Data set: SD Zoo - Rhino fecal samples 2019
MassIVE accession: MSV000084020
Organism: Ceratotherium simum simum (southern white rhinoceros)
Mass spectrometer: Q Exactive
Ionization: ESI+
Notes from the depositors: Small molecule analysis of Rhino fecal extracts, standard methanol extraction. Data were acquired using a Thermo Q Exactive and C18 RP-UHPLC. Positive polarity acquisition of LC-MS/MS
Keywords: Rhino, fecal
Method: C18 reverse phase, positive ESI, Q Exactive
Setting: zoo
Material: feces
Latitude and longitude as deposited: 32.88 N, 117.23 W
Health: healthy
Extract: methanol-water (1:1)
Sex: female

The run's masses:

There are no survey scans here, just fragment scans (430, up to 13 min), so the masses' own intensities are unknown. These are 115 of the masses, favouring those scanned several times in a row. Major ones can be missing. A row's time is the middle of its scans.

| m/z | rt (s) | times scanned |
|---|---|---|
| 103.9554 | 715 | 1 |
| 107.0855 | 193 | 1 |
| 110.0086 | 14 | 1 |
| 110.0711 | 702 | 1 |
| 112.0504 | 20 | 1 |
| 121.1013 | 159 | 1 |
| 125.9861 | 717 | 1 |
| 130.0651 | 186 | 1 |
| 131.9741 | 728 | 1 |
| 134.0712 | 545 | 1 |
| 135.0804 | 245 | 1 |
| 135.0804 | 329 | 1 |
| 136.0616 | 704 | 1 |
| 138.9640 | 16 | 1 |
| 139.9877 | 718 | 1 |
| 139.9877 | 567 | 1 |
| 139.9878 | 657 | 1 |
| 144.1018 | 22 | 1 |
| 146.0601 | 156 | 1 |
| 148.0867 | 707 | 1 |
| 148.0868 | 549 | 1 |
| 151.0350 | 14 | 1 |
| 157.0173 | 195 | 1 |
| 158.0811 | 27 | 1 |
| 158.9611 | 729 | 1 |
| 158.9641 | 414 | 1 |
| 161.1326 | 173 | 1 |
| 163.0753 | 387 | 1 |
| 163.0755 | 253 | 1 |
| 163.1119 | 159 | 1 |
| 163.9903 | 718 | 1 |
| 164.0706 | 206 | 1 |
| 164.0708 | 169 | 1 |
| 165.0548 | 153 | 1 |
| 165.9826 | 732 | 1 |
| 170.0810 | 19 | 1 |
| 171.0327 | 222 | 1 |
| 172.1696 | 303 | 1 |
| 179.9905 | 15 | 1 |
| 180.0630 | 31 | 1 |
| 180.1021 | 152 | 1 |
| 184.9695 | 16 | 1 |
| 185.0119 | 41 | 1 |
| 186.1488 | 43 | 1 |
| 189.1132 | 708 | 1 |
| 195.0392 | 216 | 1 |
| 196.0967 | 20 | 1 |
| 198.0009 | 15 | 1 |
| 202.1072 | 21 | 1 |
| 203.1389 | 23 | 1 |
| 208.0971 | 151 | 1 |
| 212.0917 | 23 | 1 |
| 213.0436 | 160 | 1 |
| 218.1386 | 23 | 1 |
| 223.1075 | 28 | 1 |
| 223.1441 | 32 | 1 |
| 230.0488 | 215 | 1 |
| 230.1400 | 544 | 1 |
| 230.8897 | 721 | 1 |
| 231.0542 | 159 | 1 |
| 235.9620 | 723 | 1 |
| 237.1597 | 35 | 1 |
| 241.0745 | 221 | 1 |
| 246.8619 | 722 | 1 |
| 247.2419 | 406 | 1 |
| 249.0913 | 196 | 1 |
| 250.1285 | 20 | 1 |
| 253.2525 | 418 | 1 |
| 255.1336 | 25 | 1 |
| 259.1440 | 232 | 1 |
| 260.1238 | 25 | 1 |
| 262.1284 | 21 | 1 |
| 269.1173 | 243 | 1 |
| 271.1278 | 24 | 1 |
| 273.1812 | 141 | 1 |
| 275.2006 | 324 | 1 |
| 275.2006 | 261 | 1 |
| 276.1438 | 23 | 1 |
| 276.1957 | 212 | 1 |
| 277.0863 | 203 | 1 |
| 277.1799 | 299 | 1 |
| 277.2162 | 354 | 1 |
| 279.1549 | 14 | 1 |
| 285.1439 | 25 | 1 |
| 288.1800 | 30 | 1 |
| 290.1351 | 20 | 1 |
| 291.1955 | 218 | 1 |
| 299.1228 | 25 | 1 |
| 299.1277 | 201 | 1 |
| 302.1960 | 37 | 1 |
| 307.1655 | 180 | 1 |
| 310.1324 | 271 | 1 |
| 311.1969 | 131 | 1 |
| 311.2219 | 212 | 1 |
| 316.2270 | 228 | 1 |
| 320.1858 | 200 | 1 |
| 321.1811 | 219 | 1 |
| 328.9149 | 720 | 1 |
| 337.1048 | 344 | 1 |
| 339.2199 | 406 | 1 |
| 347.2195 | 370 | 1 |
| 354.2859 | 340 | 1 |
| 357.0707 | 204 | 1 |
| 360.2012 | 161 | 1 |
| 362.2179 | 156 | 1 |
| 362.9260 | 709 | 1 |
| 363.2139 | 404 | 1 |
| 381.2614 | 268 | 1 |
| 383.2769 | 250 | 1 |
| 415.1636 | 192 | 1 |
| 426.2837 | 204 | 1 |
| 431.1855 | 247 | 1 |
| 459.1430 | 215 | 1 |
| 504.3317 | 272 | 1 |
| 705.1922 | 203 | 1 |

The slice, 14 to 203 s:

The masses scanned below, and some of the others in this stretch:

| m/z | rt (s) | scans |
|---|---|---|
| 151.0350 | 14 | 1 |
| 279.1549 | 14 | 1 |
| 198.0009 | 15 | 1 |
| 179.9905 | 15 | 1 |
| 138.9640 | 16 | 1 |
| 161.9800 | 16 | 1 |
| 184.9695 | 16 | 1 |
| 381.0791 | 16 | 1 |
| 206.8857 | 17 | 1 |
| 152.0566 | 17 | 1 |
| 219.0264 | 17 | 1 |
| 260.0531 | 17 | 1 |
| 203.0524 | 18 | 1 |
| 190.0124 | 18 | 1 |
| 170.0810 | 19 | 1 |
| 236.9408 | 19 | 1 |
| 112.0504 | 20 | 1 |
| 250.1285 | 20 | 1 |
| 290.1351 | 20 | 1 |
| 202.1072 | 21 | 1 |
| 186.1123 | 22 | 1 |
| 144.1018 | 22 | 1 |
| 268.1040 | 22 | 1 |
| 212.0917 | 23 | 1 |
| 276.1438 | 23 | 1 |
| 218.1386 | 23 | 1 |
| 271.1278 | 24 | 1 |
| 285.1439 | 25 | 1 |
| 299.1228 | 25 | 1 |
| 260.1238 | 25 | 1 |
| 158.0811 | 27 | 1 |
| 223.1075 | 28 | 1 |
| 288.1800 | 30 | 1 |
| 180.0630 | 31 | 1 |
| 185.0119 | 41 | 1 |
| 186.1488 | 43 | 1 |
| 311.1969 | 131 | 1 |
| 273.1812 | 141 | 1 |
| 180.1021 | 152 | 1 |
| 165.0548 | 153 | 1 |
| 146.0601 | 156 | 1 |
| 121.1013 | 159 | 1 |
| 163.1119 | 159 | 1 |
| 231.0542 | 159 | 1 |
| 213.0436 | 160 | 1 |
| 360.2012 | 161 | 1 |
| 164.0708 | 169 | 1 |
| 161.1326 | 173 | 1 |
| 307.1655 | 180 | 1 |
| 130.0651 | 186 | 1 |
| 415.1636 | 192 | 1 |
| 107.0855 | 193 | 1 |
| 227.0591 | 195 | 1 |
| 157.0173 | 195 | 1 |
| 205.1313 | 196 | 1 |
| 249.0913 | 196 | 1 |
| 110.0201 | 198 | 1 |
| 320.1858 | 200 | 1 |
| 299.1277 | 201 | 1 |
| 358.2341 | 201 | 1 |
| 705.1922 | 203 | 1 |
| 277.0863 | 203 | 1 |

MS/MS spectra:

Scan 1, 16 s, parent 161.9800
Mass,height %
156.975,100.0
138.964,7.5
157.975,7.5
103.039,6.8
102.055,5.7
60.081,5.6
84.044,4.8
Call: No annotation.

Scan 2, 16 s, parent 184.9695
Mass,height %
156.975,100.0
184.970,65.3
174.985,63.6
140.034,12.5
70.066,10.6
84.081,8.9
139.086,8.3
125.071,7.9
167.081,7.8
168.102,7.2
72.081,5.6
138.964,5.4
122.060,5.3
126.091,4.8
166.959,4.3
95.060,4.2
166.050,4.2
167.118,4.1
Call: Reads as inorganic or metal-containing ion. This scan alone may not settle the call. Estimated probability 0.78.

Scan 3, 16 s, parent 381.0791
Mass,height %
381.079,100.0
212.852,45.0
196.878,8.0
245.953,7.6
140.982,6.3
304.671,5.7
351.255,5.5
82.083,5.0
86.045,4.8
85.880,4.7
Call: Reads as inorganic or metal-containing ion. Estimated probability 0.65.

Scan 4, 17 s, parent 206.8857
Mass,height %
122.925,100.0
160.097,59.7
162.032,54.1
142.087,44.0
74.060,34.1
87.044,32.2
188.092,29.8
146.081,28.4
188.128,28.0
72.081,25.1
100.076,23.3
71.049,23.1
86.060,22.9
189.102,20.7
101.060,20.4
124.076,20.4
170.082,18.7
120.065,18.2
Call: Not annotated.

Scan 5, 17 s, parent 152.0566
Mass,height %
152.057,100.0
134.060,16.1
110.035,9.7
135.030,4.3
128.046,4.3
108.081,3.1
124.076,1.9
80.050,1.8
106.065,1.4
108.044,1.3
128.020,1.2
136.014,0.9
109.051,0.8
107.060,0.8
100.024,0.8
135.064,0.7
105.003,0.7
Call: The ion is C5H6N5O+.

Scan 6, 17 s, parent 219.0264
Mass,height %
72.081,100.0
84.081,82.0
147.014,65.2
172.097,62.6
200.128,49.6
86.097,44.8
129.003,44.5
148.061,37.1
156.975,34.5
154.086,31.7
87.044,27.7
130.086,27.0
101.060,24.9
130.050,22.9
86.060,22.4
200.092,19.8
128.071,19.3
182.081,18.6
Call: Fragments with one fitting formula: 130.050 C5H8NO3+, 86.060 C4H8NO+.

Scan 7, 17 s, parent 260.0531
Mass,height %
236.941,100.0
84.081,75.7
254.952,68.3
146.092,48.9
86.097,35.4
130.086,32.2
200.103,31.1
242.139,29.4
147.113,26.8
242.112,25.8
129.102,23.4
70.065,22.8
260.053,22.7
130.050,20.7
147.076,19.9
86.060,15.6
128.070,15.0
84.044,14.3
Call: Tentative composition C8H15KNO6+. Another ion of the same compound would help confirm this.

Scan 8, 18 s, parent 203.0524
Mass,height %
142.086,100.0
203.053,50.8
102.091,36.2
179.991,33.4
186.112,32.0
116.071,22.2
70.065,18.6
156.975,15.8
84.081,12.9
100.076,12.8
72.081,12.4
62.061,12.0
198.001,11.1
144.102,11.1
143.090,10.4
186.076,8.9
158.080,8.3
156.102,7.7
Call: Unassigned.

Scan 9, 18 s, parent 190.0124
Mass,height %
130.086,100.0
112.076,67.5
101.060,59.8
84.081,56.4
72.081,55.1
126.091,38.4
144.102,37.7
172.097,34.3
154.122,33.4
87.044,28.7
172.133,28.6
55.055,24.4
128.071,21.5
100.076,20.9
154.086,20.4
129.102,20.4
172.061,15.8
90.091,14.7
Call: Tentative composition C5H5KN5O+. Another ion of the same compound would help confirm this. Much of the strong signal is not assigned to this ion.

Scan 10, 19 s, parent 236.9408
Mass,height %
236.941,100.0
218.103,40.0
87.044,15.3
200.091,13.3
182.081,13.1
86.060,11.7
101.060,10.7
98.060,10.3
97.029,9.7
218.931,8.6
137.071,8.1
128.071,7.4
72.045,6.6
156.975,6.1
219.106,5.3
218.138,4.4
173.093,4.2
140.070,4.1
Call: Reads as inorganic or metal-containing ion. This scan alone may not settle the call. Estimated probability 0.78.

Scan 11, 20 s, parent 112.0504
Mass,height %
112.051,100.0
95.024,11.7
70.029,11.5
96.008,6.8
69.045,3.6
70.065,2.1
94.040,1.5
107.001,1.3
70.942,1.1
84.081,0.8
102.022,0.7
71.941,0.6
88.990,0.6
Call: Likely Cytosine, N=c1ccnc(O)[nH]1 (C4H5N3O, [M+H]+). Estimated probability 0.73. Class: Diazines.
Chance of each structure for C4H5N3O [M+H]+: 0.73 Cytosine, N=c1ccnc(O)[nH]1 | 0.04 Isocytosine, Nc1nc(=O)cc[nH]1 | 0.23 not listed
Peak assignments: m/z 69.045 C3H5N2+ (loss of HNCO) | m/z 70.029 C3H4NO+ (loss of CH2N2) | m/z 94.040 C4H4N3+ (loss of H2O) | m/z 95.024 C4H3N2O+ (loss of NH3) | m/z 112.051 precursor

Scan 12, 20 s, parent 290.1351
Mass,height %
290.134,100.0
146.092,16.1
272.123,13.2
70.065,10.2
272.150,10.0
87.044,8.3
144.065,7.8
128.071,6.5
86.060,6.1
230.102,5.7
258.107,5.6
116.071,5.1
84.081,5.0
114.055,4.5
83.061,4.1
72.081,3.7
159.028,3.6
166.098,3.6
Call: Fragments with one fitting formula: 146.092 C5H12N3O2+, 144.065 C6H10NO3+, 128.071 C6H10NO2+, 116.071 C5H10NO2+, 114.055 C5H8NO2+, 87.044 C4H7O2+, 86.060 C4H8NO+, 84.081 C5H10N+, 83.061 C4H7N2+, 72.081 C4H10N+, 70.065 C4H8N+. Often a marker: 84.081 (lysine or pipecolate immonium), 70.065 (proline immonium); isomers are possible.

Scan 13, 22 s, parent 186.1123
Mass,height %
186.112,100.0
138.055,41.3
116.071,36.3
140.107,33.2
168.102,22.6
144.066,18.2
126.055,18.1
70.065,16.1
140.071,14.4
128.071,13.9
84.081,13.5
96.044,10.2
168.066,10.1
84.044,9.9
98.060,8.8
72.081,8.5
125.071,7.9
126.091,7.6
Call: Likely formula C9H15NO3 ([M+H]+, ion C9H16NO3+). Estimated probability 0.78.
Peak assignments: m/z 70.065 C4H8N+ | m/z 72.081 C4H10N+ | m/z 84.044 C4H6NO+ | m/z 84.081 C5H10N+ | m/z 96.044 C5H6NO+ (loss of C4H10O2) | m/z 98.060 C5H8NO+ (loss of C4H8O2) | m/z 116.071 C5H10NO2+ (loss of C4H6O) | m/z 126.055 C6H8NO2+ (loss of C3H8O) | m/z 126.091 C7H12NO+ (loss of C2H4O2) | m/z 128.071 C6H10NO2+ (loss of C3H6O) | m/z 138.055 C7H8NO2+ | m/z 140.071 C7H10NO2+ (loss of C2H6O) | m/z 140.107 C8H14NO+ (loss of CH2O2) | m/z 144.066 C6H10NO3+ (loss of C3H6) | m/z 168.102 C9H14NO2+ (loss of H2O) | m/z 186.112 precursor

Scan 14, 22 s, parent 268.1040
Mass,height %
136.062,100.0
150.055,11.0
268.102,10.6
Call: Likely Adenosine, Nc1ncnc2c1ncn2C1OC(CO)C(O)C1O (C10H13N5O4, [M+H]+). Estimated probability 0.76. Class: Purine nucleosides.
Chance of each structure for C10H13N5O4 [M+H]+: 0.76 Adenosine, Nc1ncnc2c1ncn2C1OC(CO)C(O)C1O | 0.24 not listed
Peak assignments: m/z 136.062 C5H6N5+ protonated adenine | m/z 150.055 C8H8NO2+ | m/z 268.102 precursor

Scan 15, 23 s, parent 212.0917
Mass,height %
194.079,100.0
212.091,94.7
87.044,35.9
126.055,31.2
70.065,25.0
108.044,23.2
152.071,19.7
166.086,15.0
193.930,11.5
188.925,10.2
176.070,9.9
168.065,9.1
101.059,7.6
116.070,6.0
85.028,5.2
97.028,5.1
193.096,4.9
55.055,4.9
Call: Likely formula C10H13NO4 ([M+H]+, ion C10H14NO4+). Estimated probability 0.88.
Chance of each structure for C10H13NO4 [M+H]+: 0.31 4-[2-formyl-5-(hydroxymethyl)pyrrol-1-yl]butanoic acid, O=Cc1ccc(CO)n1CCCC(=O)O | 0.69 not listed
Peak assignments: m/z 55.055 C4H7+ | m/z 70.065 C4H8N+ | m/z 85.028 C4H5O2+ | m/z 87.044 C4H7O2+ | m/z 97.028 C5H5O2+ | m/z 101.059 C5H9O2+ | m/z 108.044 C6H6NO+ | m/z 116.070 C5H10NO2+ (loss of C5H4O2) | m/z 126.055 C6H8NO2+ (loss of C4H6O2) | m/z 152.071 C8H10NO2+ (loss of C2H4O2) | m/z 166.086 C9H12NO2+ (loss of CH2O2) | m/z 168.065 C8H10NO3+ (loss of C2H4O) | m/z 176.070 C10H10NO2+ (loss of 2 H2O) | m/z 212.091 precursor

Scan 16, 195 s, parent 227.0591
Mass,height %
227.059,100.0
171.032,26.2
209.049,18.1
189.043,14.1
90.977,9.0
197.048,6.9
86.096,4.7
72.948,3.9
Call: Reads as metal adduct ion. This scan alone may not settle the call. Estimated probability 0.95.

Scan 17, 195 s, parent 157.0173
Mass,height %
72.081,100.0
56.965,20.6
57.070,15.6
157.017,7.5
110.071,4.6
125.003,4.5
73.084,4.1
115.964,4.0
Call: Reads as inorganic or metal-containing ion. This scan alone may not settle the call. Estimated probability 0.78.

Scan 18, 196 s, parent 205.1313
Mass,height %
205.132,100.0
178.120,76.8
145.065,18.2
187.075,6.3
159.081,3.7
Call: Tentative composition C10H18N2NaO+. Estimated probability 0.83.
Peak assignments: m/z 178.120 C9H17NNaO+ (loss of HCN) | m/z 205.132 precursor

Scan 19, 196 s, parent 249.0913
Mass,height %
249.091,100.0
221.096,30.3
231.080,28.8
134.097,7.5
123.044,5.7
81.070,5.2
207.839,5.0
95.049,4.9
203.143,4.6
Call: Likely formula C17H12O2 ([M+H]+, ion C17H13O2+). Estimated probability 0.82.
Chance of each structure for C17H12O2 [M+H]+: 0.20 16,17-dihydro-15H-cyclopenta[a]phenanthrene-3,4-dione, O=C1C=Cc2c(ccc3c4c(ccc23)CCC4)C1=O | 0.04 2,6-dihydro-1H-cyclopenta[a]phenanthrene-3,17-dione, O=C1C=C2CC=c3c4c(ccc3=C2CC1)C(=O)C=C4 | 0.76 not listed
Peak assignments: m/z 95.049 C6H7O+ | m/z 123.044 C7H7O2+ | m/z 221.096 C16H13O+ (loss of CO) | m/z 231.080 C17H11O+ (loss of H2O) | m/z 249.091 precursor

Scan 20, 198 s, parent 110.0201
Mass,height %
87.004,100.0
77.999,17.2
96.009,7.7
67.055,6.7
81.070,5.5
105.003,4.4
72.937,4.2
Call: Reads as inorganic or metal-containing ion. This scan alone may not settle the call. Estimated probability 0.90.

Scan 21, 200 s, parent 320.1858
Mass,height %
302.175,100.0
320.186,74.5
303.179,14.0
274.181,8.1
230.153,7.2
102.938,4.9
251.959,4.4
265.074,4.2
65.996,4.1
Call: The ion is C18H26NO4+. This scan alone may not settle the call. Estimated probability 0.97.
Peak assignments: m/z 230.153 C15H20NO+ (loss of C3H6O3) | m/z 274.181 C17H24NO2+ (loss of CH2O2) | m/z 302.175 C18H24NO3+ (loss of H2O) | m/z 320.186 precursor

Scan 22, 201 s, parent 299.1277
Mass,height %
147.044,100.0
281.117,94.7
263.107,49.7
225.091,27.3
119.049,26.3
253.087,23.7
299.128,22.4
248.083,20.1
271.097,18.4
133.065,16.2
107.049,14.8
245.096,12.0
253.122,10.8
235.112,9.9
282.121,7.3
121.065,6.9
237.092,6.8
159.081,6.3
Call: Likely Enterolactone, O=C1OCC(Cc2cccc(O)c2)C1Cc1cccc(O)c1 (C18H18O4, [M+H]+). Estimated probability 0.74.
Chance of each structure for C18H18O4 [M+H]+: 0.74 Enterolactone, O=C1OCC(Cc2cccc(O)c2)C1Cc1cccc(O)c1 | 0.26 not listed
Peak assignments: m/z 107.049 C7H7O+ (*Cc1cccc(O)c1) | m/z 119.049 C8H7O+ | m/z 121.065 C8H9O+ | m/z 133.065 C9H9O+ | m/z 147.044 C9H7O2+ | m/z 159.081 C11H11O+ | m/z 225.091 C15H13O2+ (loss of C3H6O2) | m/z 235.112 C17H15O+ (loss of CH2O2 + H2O) | m/z 237.092 C16H13O2+ (loss of C2H6O2) | m/z 245.096 C18H13O+ (loss of 3 H2O) | m/z 248.083 C17H12O2+• | m/z 253.087 C16H13O3+ (loss of C2H6O) | m/z 253.122 C17H17O2+ (loss of CH2O2) | m/z 263.107 C18H15O2+ (loss of 2 H2O) | m/z 271.097 C16H15O4+ (loss of C2H4) | m/z 281.117 C18H17O3+ (loss of H2O) | m/z 299.128 precursor

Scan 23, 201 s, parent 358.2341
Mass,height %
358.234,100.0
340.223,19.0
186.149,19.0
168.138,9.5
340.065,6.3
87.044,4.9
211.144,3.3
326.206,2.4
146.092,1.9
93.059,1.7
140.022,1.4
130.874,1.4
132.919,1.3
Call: Tentative composition C17H32N3O5+. This scan alone may not settle the call. Estimated probability 0.78.
Peak assignments: m/z 87.044 C4H7O2+ | m/z 146.092 C5H12N3O2+ | m/z 168.138 C10H18NO+ | m/z 186.149 C10H20NO2+ | m/z 211.144 C11H19N2O2+ | m/z 326.206 C16H28N3O4+ (loss of CH4O) | m/z 340.223 C17H30N3O4+ (loss of H2O) | m/z 358.234 precursor

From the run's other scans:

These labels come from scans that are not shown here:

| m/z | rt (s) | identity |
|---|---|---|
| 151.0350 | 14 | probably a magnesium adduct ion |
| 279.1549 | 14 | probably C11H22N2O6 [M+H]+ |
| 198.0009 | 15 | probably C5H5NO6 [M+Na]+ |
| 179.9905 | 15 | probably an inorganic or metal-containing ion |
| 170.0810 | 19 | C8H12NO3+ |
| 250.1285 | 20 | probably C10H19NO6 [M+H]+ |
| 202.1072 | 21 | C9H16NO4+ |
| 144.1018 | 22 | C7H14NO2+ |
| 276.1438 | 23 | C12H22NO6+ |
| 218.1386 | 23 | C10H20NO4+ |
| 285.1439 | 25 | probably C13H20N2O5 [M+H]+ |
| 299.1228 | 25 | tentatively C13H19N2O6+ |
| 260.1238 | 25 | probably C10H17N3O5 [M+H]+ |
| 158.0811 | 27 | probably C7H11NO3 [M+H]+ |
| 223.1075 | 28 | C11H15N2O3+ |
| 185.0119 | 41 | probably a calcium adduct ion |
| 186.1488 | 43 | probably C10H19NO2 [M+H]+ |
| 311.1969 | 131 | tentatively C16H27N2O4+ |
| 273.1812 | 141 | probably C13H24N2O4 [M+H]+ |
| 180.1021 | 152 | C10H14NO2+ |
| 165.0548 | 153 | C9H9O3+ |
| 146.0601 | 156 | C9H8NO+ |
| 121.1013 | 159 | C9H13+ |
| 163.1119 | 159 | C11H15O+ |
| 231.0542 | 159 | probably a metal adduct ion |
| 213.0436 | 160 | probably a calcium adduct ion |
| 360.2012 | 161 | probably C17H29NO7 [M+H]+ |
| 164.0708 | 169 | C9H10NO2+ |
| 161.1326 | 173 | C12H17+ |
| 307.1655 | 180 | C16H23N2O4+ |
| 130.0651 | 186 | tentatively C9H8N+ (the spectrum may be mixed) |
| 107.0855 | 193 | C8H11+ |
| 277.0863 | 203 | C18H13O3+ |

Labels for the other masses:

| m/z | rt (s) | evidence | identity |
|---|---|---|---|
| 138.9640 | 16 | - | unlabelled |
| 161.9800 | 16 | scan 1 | unlabelled |
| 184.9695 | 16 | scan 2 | probably an inorganic or metal-containing ion |
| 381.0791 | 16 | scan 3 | probably an inorganic or metal-containing ion |
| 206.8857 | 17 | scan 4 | unlabelled |
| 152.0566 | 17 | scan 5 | probably C5H6N5O+ |
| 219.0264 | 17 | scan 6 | unlabelled |
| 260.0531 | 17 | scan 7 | tentatively C8H15KNO6+ |
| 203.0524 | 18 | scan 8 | unlabelled |
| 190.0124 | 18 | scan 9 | tentatively C5H5KN5O+ (the spectrum may be mixed) |
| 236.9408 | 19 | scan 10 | probably an inorganic or metal-containing ion |
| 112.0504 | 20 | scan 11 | likely Cytosine, C4H5N3O [M+H]+ |
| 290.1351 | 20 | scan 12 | unlabelled |
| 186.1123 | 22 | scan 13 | probably C9H15NO3 [M+H]+ |
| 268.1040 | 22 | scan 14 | likely Adenosine, C10H13N5O4 [M+H]+ |
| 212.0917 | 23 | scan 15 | probably C10H13NO4 [M+H]+ |
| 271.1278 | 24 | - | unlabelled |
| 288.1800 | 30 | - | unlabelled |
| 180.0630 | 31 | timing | probably [M+Na]+ of the molecule that gives 158.0811 (C7H11NO3) |
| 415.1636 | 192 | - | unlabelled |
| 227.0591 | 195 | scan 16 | probably a metal adduct ion |
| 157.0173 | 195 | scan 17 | probably an inorganic or metal-containing ion |
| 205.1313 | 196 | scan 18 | tentatively C10H18N2NaO+ |
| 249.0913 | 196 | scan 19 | probably C17H12O2 [M+H]+ |
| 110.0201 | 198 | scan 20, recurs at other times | probably an inorganic or metal-containing ion (perhaps background, or a peak's tail) |
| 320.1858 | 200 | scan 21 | probably C18H26NO4+ |
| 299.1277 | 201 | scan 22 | likely Enterolactone, C18H18O4 [M+H]+ |
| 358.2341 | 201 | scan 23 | tentatively C17H32N3O5+ |
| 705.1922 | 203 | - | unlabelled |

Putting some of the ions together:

- At 27 s, 2 masses probably come from one molecule, C7H11NO3: 158.0811 [M+H]+ and 180.0630 [M+Na]+.